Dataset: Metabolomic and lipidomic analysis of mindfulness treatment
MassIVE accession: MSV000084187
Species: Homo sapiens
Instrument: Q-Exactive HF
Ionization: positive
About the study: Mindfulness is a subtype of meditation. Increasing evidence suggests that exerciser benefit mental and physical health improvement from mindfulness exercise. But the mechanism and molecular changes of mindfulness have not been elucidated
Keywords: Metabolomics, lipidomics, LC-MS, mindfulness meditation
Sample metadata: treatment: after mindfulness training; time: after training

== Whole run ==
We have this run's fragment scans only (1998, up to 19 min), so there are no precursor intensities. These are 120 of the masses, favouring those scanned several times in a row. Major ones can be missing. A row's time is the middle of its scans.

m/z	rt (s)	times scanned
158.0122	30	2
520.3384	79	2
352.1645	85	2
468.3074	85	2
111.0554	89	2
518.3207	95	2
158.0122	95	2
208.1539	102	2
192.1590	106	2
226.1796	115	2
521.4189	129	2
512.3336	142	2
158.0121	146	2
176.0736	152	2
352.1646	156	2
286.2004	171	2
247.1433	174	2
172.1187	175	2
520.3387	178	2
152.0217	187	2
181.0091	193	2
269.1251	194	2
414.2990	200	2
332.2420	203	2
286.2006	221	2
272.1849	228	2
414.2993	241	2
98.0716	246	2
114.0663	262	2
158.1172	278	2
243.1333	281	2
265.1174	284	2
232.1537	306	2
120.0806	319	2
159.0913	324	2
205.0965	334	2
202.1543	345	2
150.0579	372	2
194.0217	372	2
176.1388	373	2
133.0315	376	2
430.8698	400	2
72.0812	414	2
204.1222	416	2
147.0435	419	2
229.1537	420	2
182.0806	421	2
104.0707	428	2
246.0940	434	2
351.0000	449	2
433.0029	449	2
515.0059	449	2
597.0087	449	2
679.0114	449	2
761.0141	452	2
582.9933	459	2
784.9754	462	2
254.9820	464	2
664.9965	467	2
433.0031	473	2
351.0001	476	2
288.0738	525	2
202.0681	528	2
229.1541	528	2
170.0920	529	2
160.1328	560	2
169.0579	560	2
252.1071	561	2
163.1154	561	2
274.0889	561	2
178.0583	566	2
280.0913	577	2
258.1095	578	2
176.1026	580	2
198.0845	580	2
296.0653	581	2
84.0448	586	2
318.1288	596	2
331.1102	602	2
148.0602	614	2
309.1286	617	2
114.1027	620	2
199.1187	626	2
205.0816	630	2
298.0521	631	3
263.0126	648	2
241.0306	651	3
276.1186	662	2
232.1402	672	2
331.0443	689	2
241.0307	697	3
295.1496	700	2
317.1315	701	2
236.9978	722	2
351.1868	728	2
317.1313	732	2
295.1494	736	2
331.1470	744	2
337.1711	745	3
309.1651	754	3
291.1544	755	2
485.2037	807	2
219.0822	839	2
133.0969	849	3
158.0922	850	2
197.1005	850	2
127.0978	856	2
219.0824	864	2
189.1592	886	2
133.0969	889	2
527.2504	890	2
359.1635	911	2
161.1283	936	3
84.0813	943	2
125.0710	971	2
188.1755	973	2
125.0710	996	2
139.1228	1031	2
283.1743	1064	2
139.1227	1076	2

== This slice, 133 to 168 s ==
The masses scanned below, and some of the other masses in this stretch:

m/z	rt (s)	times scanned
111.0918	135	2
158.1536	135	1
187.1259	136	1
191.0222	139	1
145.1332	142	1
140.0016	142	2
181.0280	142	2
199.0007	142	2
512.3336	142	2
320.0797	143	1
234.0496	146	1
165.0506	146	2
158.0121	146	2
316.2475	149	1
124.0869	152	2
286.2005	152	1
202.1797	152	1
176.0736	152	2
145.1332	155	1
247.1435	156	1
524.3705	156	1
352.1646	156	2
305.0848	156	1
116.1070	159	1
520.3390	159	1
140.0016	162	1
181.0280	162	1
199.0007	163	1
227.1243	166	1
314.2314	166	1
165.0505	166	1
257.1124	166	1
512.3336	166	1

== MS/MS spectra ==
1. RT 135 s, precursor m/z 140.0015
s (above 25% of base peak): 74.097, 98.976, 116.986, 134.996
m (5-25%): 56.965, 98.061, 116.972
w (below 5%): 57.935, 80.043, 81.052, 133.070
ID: Reads as inorganic or metal-containing ion. Confidence 0.80.

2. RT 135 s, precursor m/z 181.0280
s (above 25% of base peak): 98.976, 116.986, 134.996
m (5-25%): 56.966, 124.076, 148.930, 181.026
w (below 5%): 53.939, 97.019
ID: Reads as inorganic or metal-containing ion. Confidence 0.80.

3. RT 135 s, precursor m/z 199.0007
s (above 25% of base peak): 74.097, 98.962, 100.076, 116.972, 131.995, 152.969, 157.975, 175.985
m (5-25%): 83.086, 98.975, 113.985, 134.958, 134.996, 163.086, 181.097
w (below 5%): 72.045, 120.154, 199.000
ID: Reads as inorganic or metal-containing ion. Confidence 0.80.

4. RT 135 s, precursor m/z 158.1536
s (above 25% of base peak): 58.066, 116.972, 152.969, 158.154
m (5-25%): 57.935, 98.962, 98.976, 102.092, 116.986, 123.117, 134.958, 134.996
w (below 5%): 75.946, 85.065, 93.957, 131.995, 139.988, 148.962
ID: Assigned product ions: 123.117 C9H15+, 102.092 C5H12NO+, 58.066 C3H8N+. Composition C9H20NO+; not identified further.

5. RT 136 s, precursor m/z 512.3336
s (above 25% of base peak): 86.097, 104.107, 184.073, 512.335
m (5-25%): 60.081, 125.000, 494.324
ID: Peaks explained: 494.324 C24H49NO7P+, 184.073 C5H15NO4P+, 125.000 C2H6O4P+, 104.107 C5H14NO+, 86.097 C5H12N+, 60.081 C3H10N+. A weak lead: LPC 16:0;O, C24H50NO8P, [M+H]+. Confidence 0.99.

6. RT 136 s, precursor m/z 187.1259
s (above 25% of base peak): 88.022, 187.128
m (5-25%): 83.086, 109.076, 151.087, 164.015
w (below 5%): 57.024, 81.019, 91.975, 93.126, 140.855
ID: Fragment formulas: 109.076 C6H9N2+, 88.022 C3H6NS+, 83.086 C6H11+. Best ion formula, uncertain: C9H19N2S+. Confidence 0.69.
Structure candidates for C9H18N2S [M+H]+, most likely first: 3-butyl-2,3,6,7-tetrahydro-1,4-thiazepin-5-amine, CCCCC1CSCCC(N)=N1, p=0.07; N-ethyl-4-propan-2-yl-1,3-thiazinan-2-imine, CCN=C1NC(C(C)C)CCS1, p=0.04; CSCC(N)=NC1CCCCC1 (in silico), p=0.03; something else, p=0.86

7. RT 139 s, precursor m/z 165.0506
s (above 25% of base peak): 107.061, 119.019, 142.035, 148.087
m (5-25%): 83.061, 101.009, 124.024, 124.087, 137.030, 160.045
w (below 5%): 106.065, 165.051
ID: Reads as magnesium adduct ion (MgC6H9N2O2+). Confidence 0.51.

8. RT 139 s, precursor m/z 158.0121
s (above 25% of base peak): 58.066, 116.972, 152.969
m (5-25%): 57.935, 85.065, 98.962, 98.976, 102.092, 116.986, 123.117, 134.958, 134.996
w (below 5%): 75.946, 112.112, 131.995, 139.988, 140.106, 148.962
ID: Reads as inorganic or metal-containing ion. Confidence 0.80.

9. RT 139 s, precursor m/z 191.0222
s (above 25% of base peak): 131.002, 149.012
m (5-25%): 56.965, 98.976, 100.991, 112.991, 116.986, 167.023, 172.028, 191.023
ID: Reads as calcium adduct ion (CaC5H11O5+). Confidence 0.93.

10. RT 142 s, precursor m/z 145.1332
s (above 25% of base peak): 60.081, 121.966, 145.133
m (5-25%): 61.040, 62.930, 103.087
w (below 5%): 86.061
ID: Assigned ions: 103.087 C4H11N2O+, 60.081 C3H10N+. [M+H]+ of C7H16N2O; a weak lead is 1,3-Dipropan-2-ylurea, CC(C)NC(=O)NC(C)C or something close to it. Confidence 0.63. Likely class: Organic carbonic acids and derivatives.
Structure candidates for C7H16N2O [M+H]+, most likely first: 1,3-Dipropan-2-ylurea, CC(C)NC(=O)NC(C)C, p=0.40; something else, p=0.60

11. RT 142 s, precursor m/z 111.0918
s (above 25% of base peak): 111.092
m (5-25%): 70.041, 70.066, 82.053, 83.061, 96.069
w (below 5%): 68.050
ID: Best ion formula, uncertain: C6H11N2+. Confidence 0.80.

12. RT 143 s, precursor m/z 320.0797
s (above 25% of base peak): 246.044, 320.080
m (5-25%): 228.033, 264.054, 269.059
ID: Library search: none. Ranked ion formulas (unconfirmed): C12H18NO7S+, score 0.16.

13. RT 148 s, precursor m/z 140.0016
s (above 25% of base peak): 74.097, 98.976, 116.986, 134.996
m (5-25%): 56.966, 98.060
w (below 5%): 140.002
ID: Reads as inorganic or metal-containing ion. Confidence 0.80.

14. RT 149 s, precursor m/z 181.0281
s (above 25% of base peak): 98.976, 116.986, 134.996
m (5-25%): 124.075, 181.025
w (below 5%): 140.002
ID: Reads as calcium adduct ion (CaC9H10Na+). Confidence 0.95.

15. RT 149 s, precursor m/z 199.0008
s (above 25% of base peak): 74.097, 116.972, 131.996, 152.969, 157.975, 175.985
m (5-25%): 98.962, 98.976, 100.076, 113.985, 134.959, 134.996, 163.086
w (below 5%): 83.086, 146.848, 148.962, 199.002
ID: Reads as inorganic or metal-containing ion. Confidence 0.80.

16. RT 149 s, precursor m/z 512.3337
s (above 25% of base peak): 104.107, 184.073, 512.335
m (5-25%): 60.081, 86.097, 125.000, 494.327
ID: Fragments: 184.073 C5H15NO4P+, 125.000 C2H6O4P+, 104.107 C5H14NO+, 86.097 C5H12N+, 60.081 C3H10N+. A weak lead: LPC 16:0;O, C24H50NO8P, [M+H]+. Confidence 0.99.

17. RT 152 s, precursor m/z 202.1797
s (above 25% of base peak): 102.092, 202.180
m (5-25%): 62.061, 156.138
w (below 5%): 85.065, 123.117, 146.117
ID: Fragments: 156.138 C9H18NO+, 102.092 C5H12NO+, 62.061 C2H8NO+. [M+H]+ of C11H23NO2; a weak lead is 4-Hydroxy-1-(2-hydroxyethyl)-2,2,6,6-tetramethylpiperidine, CC1(C)CC(O)CC(C)(C)N1CCO or something close to it. Confidence 0.53. Likely class: Piperidines.
Structure candidates for C11H23NO2 [M+H]+, most likely first: 4-Hydroxy-1-(2-hydroxyethyl)-2,2,6,6-tetramethylpiperidine, CC1(C)CC(O)CC(C)(C)N1CCO, p=0.39; 1-(2-hydroxyethyl)-2,2,5,6-tetramethylpiperidin-4-ol, CC1C(O)CC(C)(C)N(CCO)C1C, p=0.04; 1-(2-hydroxyethyl)-2,2,5,5-tetramethylpiperidin-4-ol, CC1(C)CN(CCO)C(C)(C)CC1O, p=0.04; something else, p=0.53

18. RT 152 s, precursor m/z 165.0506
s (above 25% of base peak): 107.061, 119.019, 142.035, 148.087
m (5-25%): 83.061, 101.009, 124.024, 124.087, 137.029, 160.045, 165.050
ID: Reads as magnesium adduct ion (MgC6H9N2O2+). Confidence 0.51.

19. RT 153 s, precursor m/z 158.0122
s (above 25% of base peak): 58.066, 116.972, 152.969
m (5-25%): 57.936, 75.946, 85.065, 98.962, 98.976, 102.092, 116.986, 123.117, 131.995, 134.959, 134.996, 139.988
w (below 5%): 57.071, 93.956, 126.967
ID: Reads as inorganic or metal-containing ion. Confidence 0.80.

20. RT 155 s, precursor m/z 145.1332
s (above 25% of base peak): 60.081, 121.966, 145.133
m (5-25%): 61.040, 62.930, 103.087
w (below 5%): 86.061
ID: [M+H]+ of C7H16N2O; a weak lead is 1,3-Dipropan-2-ylurea, CC(C)NC(=O)NC(C)C or something close to it. Confidence 0.63.
Structure candidates for C7H16N2O [M+H]+, most likely first: 1,3-Dipropan-2-ylurea, CC(C)NC(=O)NC(C)C, p=0.40; something else, p=0.60

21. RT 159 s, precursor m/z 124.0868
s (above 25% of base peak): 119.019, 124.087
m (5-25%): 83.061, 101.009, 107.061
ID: Best ion formula, uncertain: C6H10N3+. May be an in-source fragment.

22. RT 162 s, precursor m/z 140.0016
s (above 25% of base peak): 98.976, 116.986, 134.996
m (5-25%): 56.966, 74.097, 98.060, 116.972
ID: Reads as inorganic or metal-containing ion. Confidence 0.80.

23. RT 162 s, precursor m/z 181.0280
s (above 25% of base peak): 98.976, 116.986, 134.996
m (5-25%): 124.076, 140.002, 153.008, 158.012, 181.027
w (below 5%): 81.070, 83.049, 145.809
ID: Reads as calcium adduct ion (CaC6H9N2O2+). Confidence 0.89.

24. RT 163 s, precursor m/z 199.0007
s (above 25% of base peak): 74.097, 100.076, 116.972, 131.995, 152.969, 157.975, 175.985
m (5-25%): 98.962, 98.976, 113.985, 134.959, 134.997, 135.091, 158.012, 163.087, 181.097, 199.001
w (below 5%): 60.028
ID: Reads as inorganic or metal-containing ion. Confidence 0.80.

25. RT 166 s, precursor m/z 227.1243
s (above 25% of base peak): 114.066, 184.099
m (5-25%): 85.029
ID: Possibly a dimer of the ion at 114.066. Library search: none. No formula scored well. Small ions: 114.066 C4H8N3O+.

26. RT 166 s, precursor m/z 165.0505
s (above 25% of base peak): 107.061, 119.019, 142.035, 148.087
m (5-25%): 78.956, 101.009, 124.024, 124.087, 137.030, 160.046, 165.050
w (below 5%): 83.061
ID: Reads as magnesium adduct ion (MgC6H9N2O2+). Confidence 0.51.

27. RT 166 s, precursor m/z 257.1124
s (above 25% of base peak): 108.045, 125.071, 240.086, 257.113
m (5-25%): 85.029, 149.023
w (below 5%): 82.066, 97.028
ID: Assigned ions: 240.086 C11H14NO5+, 149.023 C8H5O3+, 125.071 C6H9N2O+, 108.045 C6H6NO+, 85.029 C4H5O2+, 82.066 C5H8N+. Tentatively 1-(beta-Ribofuranosyl)-1,4-dihydronicotinamide, NC(=O)C1=CN(C2OC(CO)C(O)C2O)C=CC1 (C11H16N2O5, [M+H]+). Confidence 0.57.
Structure candidates for C11H16N2O5 [M+H]+, most likely first: 1-(beta-Ribofuranosyl)-1,4-dihydronicotinamide, NC(=O)C1=CN(C2OC(CO)C(O)C2O)C=CC1, p=0.57; NC(=O)C1=CN(C2(O)COC(CO)C2O)C=CC1, p=0.03; something else, p=0.40

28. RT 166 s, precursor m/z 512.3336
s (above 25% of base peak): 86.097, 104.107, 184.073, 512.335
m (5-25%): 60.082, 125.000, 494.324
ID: A weak lead: LPC 16:0;O, C24H50NO8P, [M+H]+. Confidence 0.99.

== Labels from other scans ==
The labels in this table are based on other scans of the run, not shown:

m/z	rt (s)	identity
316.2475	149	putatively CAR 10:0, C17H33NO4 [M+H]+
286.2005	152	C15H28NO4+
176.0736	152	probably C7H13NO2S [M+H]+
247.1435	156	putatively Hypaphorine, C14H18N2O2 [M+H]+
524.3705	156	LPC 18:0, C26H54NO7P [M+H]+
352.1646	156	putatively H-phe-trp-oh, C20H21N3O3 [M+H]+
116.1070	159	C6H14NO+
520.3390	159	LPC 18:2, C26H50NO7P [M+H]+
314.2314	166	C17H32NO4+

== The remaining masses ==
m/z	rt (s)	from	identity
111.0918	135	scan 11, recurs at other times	tentatively C6H11N2+ (perhaps background, or a peak's tail)
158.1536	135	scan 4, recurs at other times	probably C9H20NO+ (perhaps background, or a peak's tail)
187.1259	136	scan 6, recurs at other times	tentatively C9H19N2S+ (perhaps background, or a peak's tail)
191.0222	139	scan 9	probably a calcium adduct ion
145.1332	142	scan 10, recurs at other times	tentatively 1,3-Dipropan-2-ylurea or an isomer, C7H16N2O [M+H]+, usually a lab contaminant (perhaps background, or a peak's tail)
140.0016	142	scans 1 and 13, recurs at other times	probably an inorganic or metal-containing ion (perhaps background, or a peak's tail)
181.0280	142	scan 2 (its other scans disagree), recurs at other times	probably an inorganic or metal-containing ion (perhaps background, or a peak's tail)
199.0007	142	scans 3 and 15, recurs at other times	probably an inorganic or metal-containing ion (perhaps background, or a peak's tail)
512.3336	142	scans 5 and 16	tentatively LPC 16:0;O, C24H50NO8P [M+H]+
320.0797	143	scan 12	unassigned
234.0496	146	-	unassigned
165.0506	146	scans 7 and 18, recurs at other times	probably a magnesium adduct ion (perhaps background, or a peak's tail)
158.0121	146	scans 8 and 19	probably an inorganic or metal-containing ion
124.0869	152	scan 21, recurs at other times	tentatively C6H10N3+ (perhaps background, or a peak's tail)
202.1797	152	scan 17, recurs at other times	tentatively 4-Hydroxy-1-(2-hydroxyethyl)-2,2,6,6-tetramethylpiperidine or an isomer, C11H23NO2 [M+H]+, usually a lab contaminant (perhaps background, or a peak's tail)
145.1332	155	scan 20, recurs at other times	tentatively 1,3-Dipropan-2-ylurea or an isomer, C7H16N2O [M+H]+, usually a lab contaminant (perhaps background, or a peak's tail)
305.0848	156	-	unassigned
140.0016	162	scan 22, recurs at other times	probably an inorganic or metal-containing ion (perhaps background, or a peak's tail)
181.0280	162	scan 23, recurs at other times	probably a calcium adduct ion (perhaps background, or a peak's tail)
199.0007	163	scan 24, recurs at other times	probably an inorganic or metal-containing ion (perhaps background, or a peak's tail)
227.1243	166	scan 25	unassigned
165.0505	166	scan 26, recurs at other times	probably a magnesium adduct ion (perhaps background, or a peak's tail)
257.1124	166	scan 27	tentatively 1-(beta-Ribofuranosyl)-1,4-dihydronicotinamide, C11H16N2O5 [M+H]+
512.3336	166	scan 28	tentatively LPC 16:0;O, C24H50NO8P [M+H]+